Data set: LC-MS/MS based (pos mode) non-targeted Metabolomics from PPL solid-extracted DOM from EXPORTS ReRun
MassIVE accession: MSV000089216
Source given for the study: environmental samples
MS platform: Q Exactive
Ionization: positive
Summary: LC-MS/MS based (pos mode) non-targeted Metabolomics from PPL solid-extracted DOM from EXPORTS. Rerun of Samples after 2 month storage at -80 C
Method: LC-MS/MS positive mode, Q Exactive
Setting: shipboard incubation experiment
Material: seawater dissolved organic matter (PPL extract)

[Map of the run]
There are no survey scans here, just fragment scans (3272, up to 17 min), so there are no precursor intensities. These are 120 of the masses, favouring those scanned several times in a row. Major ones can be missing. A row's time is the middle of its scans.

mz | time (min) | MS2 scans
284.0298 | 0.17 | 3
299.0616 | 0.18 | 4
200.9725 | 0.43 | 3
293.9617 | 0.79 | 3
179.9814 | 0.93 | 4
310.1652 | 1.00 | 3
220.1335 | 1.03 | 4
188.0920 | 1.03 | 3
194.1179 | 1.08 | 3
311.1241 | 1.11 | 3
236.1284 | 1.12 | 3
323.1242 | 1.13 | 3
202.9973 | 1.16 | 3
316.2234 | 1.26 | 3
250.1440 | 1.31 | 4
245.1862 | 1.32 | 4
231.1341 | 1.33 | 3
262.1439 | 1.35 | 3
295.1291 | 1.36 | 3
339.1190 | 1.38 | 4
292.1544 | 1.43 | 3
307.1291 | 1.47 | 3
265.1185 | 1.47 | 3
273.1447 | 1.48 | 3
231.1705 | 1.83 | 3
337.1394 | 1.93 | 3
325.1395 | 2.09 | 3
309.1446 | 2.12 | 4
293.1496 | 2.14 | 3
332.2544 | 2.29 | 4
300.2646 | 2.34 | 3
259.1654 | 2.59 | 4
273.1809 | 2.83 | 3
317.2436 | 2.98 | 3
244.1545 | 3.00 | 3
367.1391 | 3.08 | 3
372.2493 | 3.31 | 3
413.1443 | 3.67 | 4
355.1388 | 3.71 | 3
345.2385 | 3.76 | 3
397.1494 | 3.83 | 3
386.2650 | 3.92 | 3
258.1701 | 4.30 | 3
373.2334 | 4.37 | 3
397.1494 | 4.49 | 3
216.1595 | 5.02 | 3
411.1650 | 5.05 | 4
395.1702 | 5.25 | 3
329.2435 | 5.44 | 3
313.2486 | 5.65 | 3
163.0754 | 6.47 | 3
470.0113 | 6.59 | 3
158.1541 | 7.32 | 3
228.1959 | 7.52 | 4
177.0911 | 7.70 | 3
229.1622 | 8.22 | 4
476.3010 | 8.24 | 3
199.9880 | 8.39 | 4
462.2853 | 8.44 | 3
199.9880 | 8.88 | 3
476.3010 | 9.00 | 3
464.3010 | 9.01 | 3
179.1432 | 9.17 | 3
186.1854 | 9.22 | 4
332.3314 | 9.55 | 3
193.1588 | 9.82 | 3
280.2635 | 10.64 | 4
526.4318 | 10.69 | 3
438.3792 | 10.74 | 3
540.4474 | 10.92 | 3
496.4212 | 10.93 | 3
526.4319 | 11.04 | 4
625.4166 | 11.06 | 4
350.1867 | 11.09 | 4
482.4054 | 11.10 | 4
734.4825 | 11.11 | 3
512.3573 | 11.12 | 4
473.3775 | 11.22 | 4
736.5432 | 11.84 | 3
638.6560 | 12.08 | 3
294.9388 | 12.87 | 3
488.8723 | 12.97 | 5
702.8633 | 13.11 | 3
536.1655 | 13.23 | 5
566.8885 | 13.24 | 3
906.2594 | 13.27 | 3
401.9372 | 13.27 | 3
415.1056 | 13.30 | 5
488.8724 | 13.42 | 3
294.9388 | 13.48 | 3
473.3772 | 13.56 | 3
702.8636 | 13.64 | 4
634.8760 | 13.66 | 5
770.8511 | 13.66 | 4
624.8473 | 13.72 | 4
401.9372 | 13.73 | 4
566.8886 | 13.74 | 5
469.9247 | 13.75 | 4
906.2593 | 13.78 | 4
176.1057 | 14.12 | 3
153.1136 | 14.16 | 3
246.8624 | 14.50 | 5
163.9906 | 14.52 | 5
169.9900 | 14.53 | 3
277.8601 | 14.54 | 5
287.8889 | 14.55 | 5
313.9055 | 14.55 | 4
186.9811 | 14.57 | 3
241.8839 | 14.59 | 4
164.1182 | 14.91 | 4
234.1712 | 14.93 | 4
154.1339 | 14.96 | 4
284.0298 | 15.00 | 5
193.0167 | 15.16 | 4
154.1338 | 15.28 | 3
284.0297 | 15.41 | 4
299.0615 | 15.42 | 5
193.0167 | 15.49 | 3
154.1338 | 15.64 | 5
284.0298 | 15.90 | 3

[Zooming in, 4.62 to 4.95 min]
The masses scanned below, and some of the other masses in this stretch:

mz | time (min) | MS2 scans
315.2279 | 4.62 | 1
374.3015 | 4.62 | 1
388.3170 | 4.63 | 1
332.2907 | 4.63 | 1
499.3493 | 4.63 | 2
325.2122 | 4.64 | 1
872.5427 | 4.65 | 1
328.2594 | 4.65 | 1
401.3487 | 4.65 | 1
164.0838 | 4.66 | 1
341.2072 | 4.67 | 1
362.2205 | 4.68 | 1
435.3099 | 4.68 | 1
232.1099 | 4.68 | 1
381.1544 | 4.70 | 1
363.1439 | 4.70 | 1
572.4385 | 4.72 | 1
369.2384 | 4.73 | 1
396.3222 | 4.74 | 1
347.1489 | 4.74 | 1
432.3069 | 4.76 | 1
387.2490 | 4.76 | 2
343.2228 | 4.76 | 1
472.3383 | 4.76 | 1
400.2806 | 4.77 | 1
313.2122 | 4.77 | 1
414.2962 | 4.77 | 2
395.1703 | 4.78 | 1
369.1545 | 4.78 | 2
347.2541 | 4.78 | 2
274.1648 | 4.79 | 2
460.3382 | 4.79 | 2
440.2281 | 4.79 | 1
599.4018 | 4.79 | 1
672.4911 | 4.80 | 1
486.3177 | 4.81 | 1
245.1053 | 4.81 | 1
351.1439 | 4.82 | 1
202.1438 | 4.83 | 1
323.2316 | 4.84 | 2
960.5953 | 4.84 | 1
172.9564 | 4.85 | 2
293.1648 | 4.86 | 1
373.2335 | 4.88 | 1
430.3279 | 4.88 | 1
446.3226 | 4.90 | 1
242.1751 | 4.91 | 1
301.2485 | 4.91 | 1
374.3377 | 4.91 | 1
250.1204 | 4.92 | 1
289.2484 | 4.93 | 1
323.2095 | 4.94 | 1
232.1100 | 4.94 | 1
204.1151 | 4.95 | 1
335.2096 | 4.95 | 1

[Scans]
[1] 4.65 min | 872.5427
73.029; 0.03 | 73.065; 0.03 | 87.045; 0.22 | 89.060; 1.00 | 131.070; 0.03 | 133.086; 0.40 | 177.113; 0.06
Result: Likely OCCOCCOCCOCCOCCOCCOCCOCCOCCOCCOCCOCCOCCOCCOCCOCCOCCOCCOCCO (C38H78O20, [M+NH4]+). Class: Organooxygen compounds.
Candidates for C38H78O20 [M+NH4]+, with the chance of each: OCCOCCOCCOCCOCCOCCOCCOCCOCCOCCOCCOCCOCCOCCOCCOCCOCCOCCOCCO 73%; other 27%
Peak formulas, by exact mass: 87.045 C4H7O2+; 89.060 C4H9O2+; 133.086 C6H13O3+; 177.113 C8H17O4+

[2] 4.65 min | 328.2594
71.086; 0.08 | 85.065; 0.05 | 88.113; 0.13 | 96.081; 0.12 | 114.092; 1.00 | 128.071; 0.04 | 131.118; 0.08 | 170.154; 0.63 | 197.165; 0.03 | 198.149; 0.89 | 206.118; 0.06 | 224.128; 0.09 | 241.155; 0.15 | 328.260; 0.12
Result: Ion C17H34N3O3+, likely [M+H]+ of C17H33N3O3; structure open.
Peak formulas, by exact mass: 71.086 C5H11+; 85.065 C5H9O+; 88.113 C5H14N+; 96.081 C6H10N+; 114.092 C6H12NO+; 128.071 C6H10NO2+; 131.118 C6H15N2O+ loss of C11H19NO2; 170.154 C10H20NO+ loss of C7H14N2O2; 198.149 C11H20NO2+ loss of C6H14N2O; 241.155 C12H21N2O3+ loss of C5H13N; 328.260 precursor

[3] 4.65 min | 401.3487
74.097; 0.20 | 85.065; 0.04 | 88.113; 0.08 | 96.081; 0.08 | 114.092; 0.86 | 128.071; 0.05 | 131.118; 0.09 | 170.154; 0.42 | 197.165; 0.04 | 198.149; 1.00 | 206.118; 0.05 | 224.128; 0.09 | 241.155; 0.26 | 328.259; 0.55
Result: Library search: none. No formula scored well. Small ions: 131.118 C6H15N2O+, 128.071 C6H10NO2+, 114.092 C6H12NO+, 96.081 C6H10N+, 88.113 C5H14N+, 74.097 C4H12N+.

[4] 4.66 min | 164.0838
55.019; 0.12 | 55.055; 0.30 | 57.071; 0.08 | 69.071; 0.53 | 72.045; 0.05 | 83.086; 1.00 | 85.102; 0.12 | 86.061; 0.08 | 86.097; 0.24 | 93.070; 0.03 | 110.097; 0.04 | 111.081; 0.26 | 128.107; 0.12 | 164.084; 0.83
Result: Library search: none. No formula scored well. Neutral losses: HCl to 128.107. Small ions: 128.107 C7H14NO+, 111.081 C7H11O+, 86.097 C5H12N+, 86.061 C4H8NO+, 85.102 C6H13+, 83.086 C6H11+, 69.071 C5H9+. Possible markers: 86.097 (leucine or isoleucine immonium).

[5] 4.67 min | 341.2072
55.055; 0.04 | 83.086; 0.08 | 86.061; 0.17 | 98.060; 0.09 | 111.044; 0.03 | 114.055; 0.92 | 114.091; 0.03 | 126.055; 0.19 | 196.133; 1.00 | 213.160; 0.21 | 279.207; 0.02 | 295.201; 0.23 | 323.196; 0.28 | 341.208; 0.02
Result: The ion is C17H29N2O5+.
Peak formulas, by exact mass: 55.055 C4H7+; 83.086 C6H11+; 86.061 C4H8NO+; 98.060 C5H8NO+; 114.055 C5H8NO2+; 126.055 C6H8NO2+; 196.133 C11H18NO2+ loss of C6H11NO3; 213.160 C11H21N2O2+ loss of C6H8O3; 341.208 precursor

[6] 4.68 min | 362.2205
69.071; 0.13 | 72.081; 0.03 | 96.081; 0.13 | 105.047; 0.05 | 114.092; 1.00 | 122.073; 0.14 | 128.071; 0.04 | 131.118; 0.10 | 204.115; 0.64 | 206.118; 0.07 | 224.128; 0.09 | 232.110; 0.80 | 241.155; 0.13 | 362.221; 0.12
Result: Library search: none. No formula scored well. Small ions: 131.118 C6H15N2O+, 114.092 C6H12NO+, 96.081 C6H10N+, 69.071 C5H9+.

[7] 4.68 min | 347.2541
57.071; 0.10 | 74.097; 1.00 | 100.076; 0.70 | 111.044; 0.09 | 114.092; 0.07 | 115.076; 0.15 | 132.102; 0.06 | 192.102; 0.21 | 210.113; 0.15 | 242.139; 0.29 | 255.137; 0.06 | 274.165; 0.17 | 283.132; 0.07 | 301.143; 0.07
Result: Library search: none. Candidate ion formulas, none certain: C17H35N2O5+, score 0.48. Small ions: 132.102 C6H14NO2+, 115.076 C6H11O2+, 114.092 C6H12NO+, 111.044 C6H7O2+, 100.076 C5H10NO+, 74.097 C4H12N+.

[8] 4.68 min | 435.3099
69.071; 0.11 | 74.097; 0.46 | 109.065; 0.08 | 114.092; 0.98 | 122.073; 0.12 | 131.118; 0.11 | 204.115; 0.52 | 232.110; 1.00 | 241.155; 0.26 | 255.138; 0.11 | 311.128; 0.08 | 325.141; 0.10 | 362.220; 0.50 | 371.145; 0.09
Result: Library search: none. No formula scored well. Small ions: 114.092 C6H12NO+, 109.065 C7H9O+, 74.097 C4H12N+.

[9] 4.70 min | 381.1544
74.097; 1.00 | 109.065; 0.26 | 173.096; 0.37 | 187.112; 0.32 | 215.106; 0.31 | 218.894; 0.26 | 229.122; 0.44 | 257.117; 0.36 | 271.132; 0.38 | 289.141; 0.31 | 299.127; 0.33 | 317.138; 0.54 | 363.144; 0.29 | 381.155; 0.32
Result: Ion C19H25O8+, likely [M+H]+ of C19H24O8; structure open.
Peak formulas, by exact mass: 109.065 C7H9O+; 173.096 C12H13O+; 187.112 C13H15O+ loss of C6H10O7; 363.144 C19H23O7+ loss of H2O; 381.155 precursor

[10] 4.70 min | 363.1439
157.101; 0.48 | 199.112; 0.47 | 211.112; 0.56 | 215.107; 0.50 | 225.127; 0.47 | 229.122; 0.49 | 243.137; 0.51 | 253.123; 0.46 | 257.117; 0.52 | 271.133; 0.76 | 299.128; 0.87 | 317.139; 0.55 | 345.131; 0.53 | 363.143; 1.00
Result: Comes out with scan 9, and the two masses fit one molecule, C19H24O8, as [M+H]+ there and [M+H-H2O]+ here. The ion is then C19H23O7+.
Candidates for C19H22O7 [M+H]+, with the chance of each: Nagilactone C, CC(C)c1oc(=O)cc2c1C(O)C1OC(=O)C3(C)C(O)C4OC4C2(C)C13 12%; other 88%
Peak formulas, by exact mass: 157.101 C12H13+; 199.112 C14H15O+ loss of C5H8O6; 211.112 C15H15O+ loss of C4H8O6; 215.107 C14H15O2+ loss of C5H8O5; 225.127 C16H17O+ loss of C3H6O6; 253.123 C17H17O2+ loss of C2H6O5; 271.133 C17H19O3+ loss of C2H4O4; 299.128 C18H19O4+ loss of CH2O2 + H2O; 317.139 C18H21O5+ loss of CH2O2; 363.143 precursor

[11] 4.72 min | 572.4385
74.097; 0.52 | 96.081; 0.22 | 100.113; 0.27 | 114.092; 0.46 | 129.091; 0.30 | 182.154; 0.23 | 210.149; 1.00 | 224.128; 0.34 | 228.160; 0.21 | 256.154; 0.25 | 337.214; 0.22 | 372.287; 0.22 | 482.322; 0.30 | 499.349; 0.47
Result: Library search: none. No formula scored well. Small ions: 129.091 C7H13O2+, 114.092 C6H12NO+, 100.113 C6H14N+, 96.081 C6H10N+, 74.097 C4H12N+.

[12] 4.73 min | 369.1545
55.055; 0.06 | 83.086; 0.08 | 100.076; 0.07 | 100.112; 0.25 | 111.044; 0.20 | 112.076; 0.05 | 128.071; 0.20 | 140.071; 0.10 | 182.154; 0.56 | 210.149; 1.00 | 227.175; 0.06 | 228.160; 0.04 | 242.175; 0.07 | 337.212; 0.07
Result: Best ion formula, uncertain: C18H25O8+. A better scan would help confirm this. Some main peaks are unassigned, so the spectrum may be mixed.

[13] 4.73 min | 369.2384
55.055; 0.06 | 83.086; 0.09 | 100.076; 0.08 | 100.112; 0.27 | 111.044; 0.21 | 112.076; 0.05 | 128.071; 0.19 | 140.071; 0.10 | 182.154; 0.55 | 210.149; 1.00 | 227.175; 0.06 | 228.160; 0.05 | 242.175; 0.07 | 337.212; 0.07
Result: The ion is C19H33N2O5+.
Peak formulas, by exact mass: 55.055 C4H7+; 83.086 C6H11+; 100.076 C5H10NO+; 100.112 C6H14N+; 111.044 C6H7O2+; 112.076 C6H10NO+; 128.071 C6H10NO2+; 140.071 C7H10NO2+; 182.154 C11H20NO+ loss of C8H13NO4; 210.149 C12H20NO2+ loss of C7H13NO3; 227.175 C12H23N2O2+ loss of C7H10O3; 228.160 C12H22NO3+ loss of C7H11NO2; 242.175 C13H24NO3+ loss of C6H9NO2; 337.212 C18H29N2O4+ loss of CH4O

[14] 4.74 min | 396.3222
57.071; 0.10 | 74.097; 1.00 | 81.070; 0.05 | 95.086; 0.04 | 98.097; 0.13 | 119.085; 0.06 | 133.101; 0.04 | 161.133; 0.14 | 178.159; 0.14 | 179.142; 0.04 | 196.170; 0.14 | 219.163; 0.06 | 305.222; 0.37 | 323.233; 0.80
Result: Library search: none. No formula scored well. Small ions: 161.133 C12H17+, 98.097 C6H12N+, 81.070 C6H9+, 74.097 C4H12N+.

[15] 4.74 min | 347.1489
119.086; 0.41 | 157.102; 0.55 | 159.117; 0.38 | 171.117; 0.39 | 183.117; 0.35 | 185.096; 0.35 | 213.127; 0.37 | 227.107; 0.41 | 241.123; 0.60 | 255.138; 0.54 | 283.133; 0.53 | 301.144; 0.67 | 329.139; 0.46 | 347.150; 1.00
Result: Ion C19H23O6+, likely [M+H]+ of C19H22O6; structure open.
Peak formulas, by exact mass: 119.086 C9H11+; 157.102 C12H13+ loss of C7H10O6; 159.117 C12H15+ loss of C7H8O6; 171.117 C13H15+ loss of C6H8O6; 183.117 C14H15+ loss of C5H8O6; 185.096 C13H13O+ loss of C6H10O5; 213.127 C15H17O+ loss of C4H6O5; 227.107 C15H15O2+ loss of C4H8O4; 241.123 C16H17O2+ loss of C3H6O4; 255.138 C17H19O2+ loss of C2H4O4; 283.133 C18H19O3+ loss of CH2O2 + H2O; 301.144 C18H21O4+ loss of CH2O2; 329.139 C19H21O5+ loss of H2O; 347.150 precursor

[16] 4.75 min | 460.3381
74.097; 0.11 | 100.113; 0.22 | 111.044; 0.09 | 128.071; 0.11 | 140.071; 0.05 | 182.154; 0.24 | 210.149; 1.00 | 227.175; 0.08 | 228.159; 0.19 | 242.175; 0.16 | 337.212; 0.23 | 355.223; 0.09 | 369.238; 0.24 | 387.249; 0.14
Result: Ion C23H46N3O6+, likely [M+NH4]+ of C23H42N2O6; structure open.
Peak formulas, by exact mass: 74.097 C4H12N+; 100.113 C6H14N+; 111.044 C6H7O2+; 128.071 C6H10NO2+; 140.071 C7H10NO2+; 182.154 C11H20NO+; 210.149 C12H20NO2+; 227.175 C12H23N2O2+; 228.159 C12H22NO3+; 242.175 C13H24NO3+; 387.249 C19H35N2O6+ loss of C4H11N

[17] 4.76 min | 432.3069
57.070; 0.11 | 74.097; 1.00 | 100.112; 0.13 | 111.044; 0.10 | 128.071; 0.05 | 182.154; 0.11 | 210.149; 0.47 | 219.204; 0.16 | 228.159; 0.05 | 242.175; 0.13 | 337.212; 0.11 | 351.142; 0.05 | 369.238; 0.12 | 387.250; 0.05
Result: Best ion formula, uncertain: C21H42N3O6+. A better scan would help confirm this.
Peak formulas, by exact mass: 57.070 C4H9+; 74.097 C4H12N+; 100.112 C6H14N+; 111.044 C6H7O2+; 128.071 C6H10NO2+; 182.154 C11H20NO+; 210.149 C12H20NO2+; 242.175 C13H24NO3+ loss of C8H18N2O3; 387.250 C19H35N2O6+ loss of C2H7N

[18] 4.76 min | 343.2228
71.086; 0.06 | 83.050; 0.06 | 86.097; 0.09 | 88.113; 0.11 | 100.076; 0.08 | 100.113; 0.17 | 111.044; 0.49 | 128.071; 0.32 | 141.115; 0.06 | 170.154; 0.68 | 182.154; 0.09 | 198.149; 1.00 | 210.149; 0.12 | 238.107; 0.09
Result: Ion C17H31N2O5+, likely [M+H]+ of C17H30N2O5; structure open.
Peak formulas, by exact mass: 71.086 C5H11+; 83.050 C5H7O+; 86.097 C5H12N+; 88.113 C5H14N+; 100.076 C5H10NO+; 100.113 C6H14N+; 111.044 C6H7O2+; 128.071 C6H10NO2+; 170.154 C10H20NO+ loss of C7H11NO4; 182.154 C11H20NO+ loss of C6H11NO4; 198.149 C11H20NO2+ loss of C6H11NO3; 210.149 C12H20NO2+ loss of C5H11NO3

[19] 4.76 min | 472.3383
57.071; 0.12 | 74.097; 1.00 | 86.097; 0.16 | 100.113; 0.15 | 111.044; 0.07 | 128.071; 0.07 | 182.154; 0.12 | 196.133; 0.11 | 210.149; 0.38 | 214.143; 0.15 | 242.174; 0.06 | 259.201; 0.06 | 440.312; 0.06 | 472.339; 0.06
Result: Ion C24H46N3O6+, likely [M+H]+ of C24H45N3O6; structure open.
Peak formulas, by exact mass: 57.071 C4H9+; 74.097 C4H12N+; 86.097 C5H12N+; 100.113 C6H14N+; 111.044 C6H7O2+; 128.071 C6H10NO2+; 182.154 C11H20NO+; 210.149 C12H20NO2+; 472.339 precursor

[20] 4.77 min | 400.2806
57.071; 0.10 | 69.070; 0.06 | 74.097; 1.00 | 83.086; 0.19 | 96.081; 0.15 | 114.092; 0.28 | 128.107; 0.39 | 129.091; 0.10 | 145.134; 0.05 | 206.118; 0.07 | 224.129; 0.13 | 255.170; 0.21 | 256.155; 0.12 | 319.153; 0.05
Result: Best ion formula, uncertain: C20H38N3O5+.
Peak formulas, by exact mass: 57.071 C4H9+; 69.070 C5H9+; 74.097 C4H12N+; 83.086 C6H11+; 96.081 C6H10N+; 114.092 C6H12NO+; 128.107 C7H14NO+; 129.091 C7H13O2+; 145.134 C7H17N2O+; 206.118 C12H16NO2+; 224.129 C12H18NO3+ loss of C8H20N2O2; 255.170 C13H23N2O3+ loss of C7H15NO2; 256.155 C13H22NO4+ loss of C7H16N2O

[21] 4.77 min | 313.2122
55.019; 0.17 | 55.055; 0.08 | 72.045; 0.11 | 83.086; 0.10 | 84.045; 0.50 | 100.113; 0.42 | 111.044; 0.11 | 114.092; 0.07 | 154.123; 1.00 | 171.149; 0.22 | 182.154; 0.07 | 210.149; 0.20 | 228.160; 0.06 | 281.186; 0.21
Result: Ion C16H29N2O4+, likely [M+H]+ of C16H28N2O4; structure open. Class: Fatty Acyls.
Peak formulas, by exact mass: 55.019 C3H3O+; 55.055 C4H7+; 72.045 C3H6NO+; 83.086 C6H11+; 84.045 C4H6NO+; 100.113 C6H14N+; 111.044 C6H7O2+; 114.092 C6H12NO+ loss of C10H17NO3; 154.123 C9H16NO+ loss of C7H13NO3; 171.149 C9H19N2O+ loss of C7H10O3; 182.154 C11H20NO+ loss of C5H9NO3; 210.149 C12H20NO2+ loss of C4H9NO2; 228.160 C12H22NO3+ loss of C4H7NO; 281.186 C15H25N2O3+ loss of CH4O

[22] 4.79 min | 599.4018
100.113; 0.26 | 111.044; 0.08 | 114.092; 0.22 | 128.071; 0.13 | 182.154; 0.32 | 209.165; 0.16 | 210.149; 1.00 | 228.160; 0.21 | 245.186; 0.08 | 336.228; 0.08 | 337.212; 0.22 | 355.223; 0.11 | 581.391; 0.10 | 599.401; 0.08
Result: [M+H]+ of C30H54N4O8; a weak lead is O=C(O)CCCCCNC(=O)CCCCCNC(=O)CCCCCNC(=O)CCCCCNC(=O)CCCCC(=O)O or something close to it. Class: Fatty Acyls.
Candidates for C30H54N4O8 [M+H]+, with the chance of each: O=C(O)CCCCCNC(=O)CCCCCNC(=O)CCCCCNC(=O)CCCCCNC(=O)CCCCC(=O)O 13%; other 87%
Peak formulas, by exact mass: 100.113 C6H14N+; 111.044 C6H7O2+; 114.092 C6H12NO+; 128.071 C6H10NO2+; 182.154 C11H20NO+; 209.165 C12H21N2O+; 210.149 C12H20NO2+; 228.160 C12H22NO3+; 245.186 C12H25N2O3+; 337.212 C18H29N2O4+; 355.223 C18H31N2O5+; 581.391 C30H53N4O7+ loss of H2O; 599.401 precursor

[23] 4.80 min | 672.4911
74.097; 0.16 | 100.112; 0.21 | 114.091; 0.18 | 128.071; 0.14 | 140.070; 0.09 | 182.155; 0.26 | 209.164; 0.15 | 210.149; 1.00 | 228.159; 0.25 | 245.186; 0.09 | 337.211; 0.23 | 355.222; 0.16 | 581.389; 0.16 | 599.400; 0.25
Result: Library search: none. No formula scored well. Small ions: 128.071 C6H10NO2+, 114.091 C6H12NO+, 100.112 C6H14N+, 74.097 C4H12N+.

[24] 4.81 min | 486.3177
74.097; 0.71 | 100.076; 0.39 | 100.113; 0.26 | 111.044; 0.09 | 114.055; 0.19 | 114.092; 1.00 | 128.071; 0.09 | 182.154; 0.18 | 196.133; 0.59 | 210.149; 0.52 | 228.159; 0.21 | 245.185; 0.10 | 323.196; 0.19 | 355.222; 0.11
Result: [M+H]+ of C24H43N3O7; a weak lead is O=C(O)CCCCCNC(=O)CCCCCNC(=O)CCCCCNC(=O)CCCCC(=O)O or something close to it.
Candidates for C24H43N3O7 [M+H]+, with the chance of each: O=C(O)CCCCCNC(=O)CCCCCNC(=O)CCCCCNC(=O)CCCCC(=O)O 14%; other 86%
Peak formulas, by exact mass: 74.097 C4H12N+; 100.076 C5H10NO+; 100.113 C6H14N+; 111.044 C6H7O2+; 114.055 C5H8NO2+; 114.092 C6H12NO+; 128.071 C6H10NO2+; 182.154 C11H20NO+; 196.133 C11H18NO2+; 210.149 C12H20NO2+; 228.159 C12H22NO3+

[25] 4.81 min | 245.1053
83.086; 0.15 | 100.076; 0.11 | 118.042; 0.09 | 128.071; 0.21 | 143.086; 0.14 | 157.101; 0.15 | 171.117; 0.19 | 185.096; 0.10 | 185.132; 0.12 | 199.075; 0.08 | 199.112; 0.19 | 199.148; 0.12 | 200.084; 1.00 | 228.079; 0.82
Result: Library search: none. Candidate ion formulas, none certain: C11H18ClN2O2+, score 0.30; C10H18N2O3P+, score 0.10. Neutral losses: NH3 to 228.079, CH3NO to 200.084. Small ions: 171.117 C13H15+, 143.086 C11H11+, 128.071 C6H10NO2+, 100.076 C5H10NO+, 83.086 C6H11+.

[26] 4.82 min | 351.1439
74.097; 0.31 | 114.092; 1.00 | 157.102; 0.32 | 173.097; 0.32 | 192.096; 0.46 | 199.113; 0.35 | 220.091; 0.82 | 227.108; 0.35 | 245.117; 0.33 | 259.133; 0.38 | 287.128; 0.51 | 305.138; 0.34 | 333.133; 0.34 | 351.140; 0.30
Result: Ion C18H23O7+, likely [M+H]+ of C18H22O7; structure open.
Peak formulas, by exact mass: 157.102 C12H13+ loss of C6H10O7; 173.097 C12H13O+ loss of C6H10O6; 199.113 C14H15O+ loss of C4H8O6; 227.108 C15H15O2+ loss of C3H8O5; 259.133 C16H19O3+ loss of C2H4O4

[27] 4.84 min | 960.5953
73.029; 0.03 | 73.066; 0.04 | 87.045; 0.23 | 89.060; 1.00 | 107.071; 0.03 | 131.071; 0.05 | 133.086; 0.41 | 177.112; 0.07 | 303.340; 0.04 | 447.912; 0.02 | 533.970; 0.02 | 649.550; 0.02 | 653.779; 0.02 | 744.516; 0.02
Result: Likely OCCOCCOCCOCCOCCOCCOCCOCCOCCOCCOCCOCCOCCOCCOCCOCCOCCOCCOCCOCCOCCO (C42H86O22, [M+NH4]+). Class: Organooxygen compounds.
Candidates for C42H86O22 [M+NH4]+, with the chance of each: OCCOCCOCCOCCOCCOCCOCCOCCOCCOCCOCCOCCOCCOCCOCCOCCOCCOCCOCCOCCOCCO 76%; other 24%
Peak formulas, by exact mass: 87.045 C4H7O2+; 89.060 C4H9O2+; 131.071 C6H11O3+; 133.086 C6H13O3+; 177.112 C8H17O4+

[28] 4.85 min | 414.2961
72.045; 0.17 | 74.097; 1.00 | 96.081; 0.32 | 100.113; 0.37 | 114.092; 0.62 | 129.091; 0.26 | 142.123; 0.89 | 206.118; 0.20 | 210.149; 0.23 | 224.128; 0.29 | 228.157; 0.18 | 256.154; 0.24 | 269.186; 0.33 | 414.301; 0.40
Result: Formula only (level 4): C21H39N3O5, [M+H]+.
Peak formulas, by exact mass: 72.045 C3H6NO+; 74.097 C4H12N+; 96.081 C6H10N+; 100.113 C6H14N+; 114.092 C6H12NO+; 129.091 C7H13O2+; 142.123 C8H16NO+; 206.118 C12H16NO2+; 210.149 C12H20NO2+; 224.128 C12H18NO3+ loss of C9H22N2O2; 256.154 C13H22NO4+ loss of C8H18N2O; 269.186 C14H25N2O3+ loss of C7H15NO2; 414.301 precursor

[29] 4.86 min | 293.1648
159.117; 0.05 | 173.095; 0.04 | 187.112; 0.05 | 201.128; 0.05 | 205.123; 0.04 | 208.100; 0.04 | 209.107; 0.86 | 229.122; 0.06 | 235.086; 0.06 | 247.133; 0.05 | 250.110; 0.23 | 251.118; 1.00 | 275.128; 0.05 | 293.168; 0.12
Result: Best ion formula, uncertain: C19H21N2O+.
Peak formulas, by exact mass: 159.117 C12H15+ loss of C7H6N2O; 187.112 C13H15O+ loss of C6H6N2; 201.128 C14H17O+ loss of C5H4N2; 209.107 C14H13N2+ loss of C5H8O; 250.110 C16H14N2O+•; 251.118 C16H15N2O+ loss of C3H6; 293.168 precursor

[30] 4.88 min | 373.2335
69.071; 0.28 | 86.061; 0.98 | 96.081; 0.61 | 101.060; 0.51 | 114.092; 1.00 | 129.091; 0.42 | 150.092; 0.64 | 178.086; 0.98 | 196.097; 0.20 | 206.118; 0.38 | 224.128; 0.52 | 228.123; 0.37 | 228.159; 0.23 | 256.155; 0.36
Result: Ion C18H33N2O6+, likely [M+H]+ of C18H32N2O6; structure open. Class: Carboxylic acids and derivatives.
Peak formulas, by exact mass: 69.071 C5H9+; 86.061 C4H8NO+; 96.081 C6H10N+; 101.060 C5H9O2+; 114.092 C6H12NO+; 129.091 C7H13O2+; 150.092 C9H12NO+; 178.086 C10H12NO2+; 196.097 C10H14NO3+ loss of C8H19NO3; 224.128 C12H18NO3+ loss of C6H15NO3; 228.123 C11H18NO4+ loss of C7H15NO2; 228.159 C12H22NO3+ loss of C6H11NO3; 256.155 C13H22NO4+ loss of C5H11NO2

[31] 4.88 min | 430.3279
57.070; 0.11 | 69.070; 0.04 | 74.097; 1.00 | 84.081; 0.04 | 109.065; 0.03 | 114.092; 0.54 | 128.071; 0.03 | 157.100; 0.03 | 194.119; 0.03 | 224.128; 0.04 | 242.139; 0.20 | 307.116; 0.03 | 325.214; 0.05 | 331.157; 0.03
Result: Best ion formula, uncertain: C22H44N3O5+. This ion alone may not settle the call.
Peak formulas, by exact mass: 57.070 C4H9+; 74.097 C4H12N+; 84.081 C5H10N+; 114.092 C6H12NO+; 224.128 C12H18NO3+; 242.139 C12H20NO4+ loss of C10H24N2O

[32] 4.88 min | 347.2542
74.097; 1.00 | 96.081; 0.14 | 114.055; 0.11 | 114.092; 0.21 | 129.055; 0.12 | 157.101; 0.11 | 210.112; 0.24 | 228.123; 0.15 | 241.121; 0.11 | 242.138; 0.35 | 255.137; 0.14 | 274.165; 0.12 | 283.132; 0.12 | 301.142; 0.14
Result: Best ion formula, uncertain: C17H35N2O5+. This ion alone may not settle the call.
Peak formulas, by exact mass: 74.097 C4H12N+; 96.081 C6H10N+; 114.055 C5H8NO2+; 114.092 C6H12NO+; 129.055 C6H9O3+; 157.101 C12H13+; 274.165 C13H24NO5+ loss of C4H11N

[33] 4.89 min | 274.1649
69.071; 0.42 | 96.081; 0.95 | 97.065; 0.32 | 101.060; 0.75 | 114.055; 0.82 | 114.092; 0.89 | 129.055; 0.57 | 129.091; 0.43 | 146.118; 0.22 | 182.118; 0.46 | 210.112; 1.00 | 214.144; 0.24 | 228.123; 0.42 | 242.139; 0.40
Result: Ion C13H24NO5+, likely [M+H]+ of C13H23NO5; structure open. Class: Fatty Acyls.
Candidates for C13H23NO5 [M+H]+, with the chance of each: COC(=O)CCCCCNC(=O)CCCC(=O)OC (in silico) 11%; 6-[(6-methoxy-6-oxohexyl)amino]-6-oxohexanoic acid, COC(=O)CCCCCNC(=O)CCCCC(=O)O 4%; other 85%
Peak formulas, by exact mass: 69.071 C5H9+; 96.081 C6H10N+ loss of C7H14O5; 97.065 C6H9O+ loss of C7H15NO4; 101.060 C5H9O2+ loss of C8H15NO3; 114.055 C5H8NO2+ loss of C8H16O3; 114.092 C6H12NO+ loss of C7H12O4; 129.055 C6H9O3+ loss of C7H15NO2; 129.091 C7H13O2+ loss of C6H11NO3; 146.118 C7H16NO2+ loss of C6H8O3; 182.118 C10H16NO2+ loss of C3H8O3; 210.112 C11H16NO3+; 214.144 C11H20NO3+ loss of C2H4O2; 228.123 C11H18NO4+ loss of C2H6O; 242.139 C12H20NO4+ loss of CH4O

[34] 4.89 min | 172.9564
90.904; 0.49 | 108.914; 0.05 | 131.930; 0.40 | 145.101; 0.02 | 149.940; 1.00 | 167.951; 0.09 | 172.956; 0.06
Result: Likely inorganic or metal-containing ion.

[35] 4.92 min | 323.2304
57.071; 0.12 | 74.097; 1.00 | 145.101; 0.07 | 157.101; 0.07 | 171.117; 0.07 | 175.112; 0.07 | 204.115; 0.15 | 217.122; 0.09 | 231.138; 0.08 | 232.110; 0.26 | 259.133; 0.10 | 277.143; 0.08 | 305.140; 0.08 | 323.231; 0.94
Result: Ion C16H32N2NaO3+, likely [M+Na]+ of C16H32N2O3; structure open. Class: Fatty Acyls. This ion alone may not settle the call.
Peak formulas, by exact mass: 57.071 C4H9+; 74.097 C4H12N+; 157.101 C12H13+; 171.117 C13H15+; 175.112 C12H15O+; 323.231 precursor

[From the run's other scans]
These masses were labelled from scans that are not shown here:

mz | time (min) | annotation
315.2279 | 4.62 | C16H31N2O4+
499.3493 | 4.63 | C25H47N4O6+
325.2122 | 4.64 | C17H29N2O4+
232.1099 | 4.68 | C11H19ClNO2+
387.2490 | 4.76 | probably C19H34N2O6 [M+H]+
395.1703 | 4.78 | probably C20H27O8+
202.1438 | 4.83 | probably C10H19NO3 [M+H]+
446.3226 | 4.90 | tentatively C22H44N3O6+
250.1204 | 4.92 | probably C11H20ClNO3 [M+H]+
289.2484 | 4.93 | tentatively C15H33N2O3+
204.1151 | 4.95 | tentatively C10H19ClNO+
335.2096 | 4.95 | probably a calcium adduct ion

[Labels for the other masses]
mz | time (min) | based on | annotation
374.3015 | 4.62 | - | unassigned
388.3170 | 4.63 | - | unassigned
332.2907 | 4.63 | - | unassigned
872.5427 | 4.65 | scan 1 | likely OCCOCCOCCOCCOCCOCCOCCOCCOCCOCCOCCOCCOCCOCCOCCOCCOCCOCCOCCO, C38H78O20 [M+NH4]+, usually a lab contaminant
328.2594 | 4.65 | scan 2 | probably C17H33N3O3 [M+H]+
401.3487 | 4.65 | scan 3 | unassigned
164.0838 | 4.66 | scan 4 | unassigned
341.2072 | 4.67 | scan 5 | C17H29N2O5+
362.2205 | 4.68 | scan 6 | unassigned
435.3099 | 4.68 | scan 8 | unassigned
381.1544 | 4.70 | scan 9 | probably C19H24O8 [M+H]+
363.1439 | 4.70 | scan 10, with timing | probably [M+H-H2O]+ of the molecule that gives 381.1544 (C19H24O8)
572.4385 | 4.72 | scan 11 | unassigned
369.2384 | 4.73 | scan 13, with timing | probably [M+H-H2O]+ of the molecule that gives 387.2490 (C19H34N2O6)
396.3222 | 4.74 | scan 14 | unassigned
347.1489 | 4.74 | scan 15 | probably C19H22O6 [M+H]+
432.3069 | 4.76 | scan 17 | tentatively C21H42N3O6+
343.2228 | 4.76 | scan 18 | probably C17H30N2O5 [M+H]+
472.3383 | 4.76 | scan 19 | probably C24H45N3O6 [M+H]+
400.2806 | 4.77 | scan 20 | tentatively C20H38N3O5+
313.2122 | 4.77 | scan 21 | probably C16H28N2O4 [M+H]+
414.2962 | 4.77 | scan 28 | probably C21H39N3O5 [M+H]+
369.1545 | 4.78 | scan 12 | tentatively C18H25O8+ (the spectrum may be mixed)
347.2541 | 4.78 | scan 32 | tentatively C17H35N2O5+
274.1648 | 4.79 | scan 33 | probably C13H23NO5 [M+H]+
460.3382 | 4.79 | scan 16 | probably C23H42N2O6 [M+NH4]+
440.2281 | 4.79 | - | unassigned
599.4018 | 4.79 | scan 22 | tentatively O=C(O)CCCCCNC(=O)CCCCCNC(=O)CCCCCNC(=O)CCCCCNC(=O)CCCCC(=O)O or an isomer, C30H54N4O8 [M+H]+, usually a lab contaminant
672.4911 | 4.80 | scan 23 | unassigned
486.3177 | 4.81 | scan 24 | tentatively O=C(O)CCCCCNC(=O)CCCCCNC(=O)CCCCCNC(=O)CCCCC(=O)O or an isomer, C24H43N3O7 [M+H]+, usually a lab contaminant
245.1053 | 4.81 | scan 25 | unassigned
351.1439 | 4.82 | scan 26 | probably C18H22O7 [M+H]+
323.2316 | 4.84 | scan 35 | probably C16H32N2O3 [M+Na]+
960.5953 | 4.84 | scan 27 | likely OCCOCCOCCOCCOCCOCCOCCOCCOCCOCCOCCOCCOCCOCCOCCOCCOCCOCCOCCOCCOCCO, C42H86O22 [M+NH4]+, usually a lab contaminant
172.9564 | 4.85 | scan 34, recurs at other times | probably an inorganic or metal-containing ion (perhaps background, or a peak's tail)
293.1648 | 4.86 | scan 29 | tentatively C19H21N2O+
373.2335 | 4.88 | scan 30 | probably C18H32N2O6 [M+H]+
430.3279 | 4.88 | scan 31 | tentatively C22H44N3O5+
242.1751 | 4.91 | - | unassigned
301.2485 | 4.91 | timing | probably [M+H]+ of the molecule that gives 323.2316 (C16H32N2O3)
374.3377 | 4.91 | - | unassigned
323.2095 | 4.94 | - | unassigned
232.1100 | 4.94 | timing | probably [M+H-H2O]+ of the molecule that gives 250.1204 (C11H20ClNO3)

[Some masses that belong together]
- At 4.70 min, 2 masses probably come from one molecule, C19H24O8: 381.1544 [M+H]+ and 363.1439 [M+H-H2O]+.
- At 4.76 min, 2 masses probably come from one molecule, C19H34N2O6: 387.2490 [M+H]+ and 369.2384 [M+H-H2O]+.
- At 4.84 min, 2 masses probably come from one molecule, C16H32N2O3: 323.2316 [M+Na]+ and 301.2485 [M+H]+.
- At 4.92 min, 2 masses probably come from one molecule, C11H20ClNO3: 250.1204 [M+H]+ and 232.1100 [M+H-H2O]+.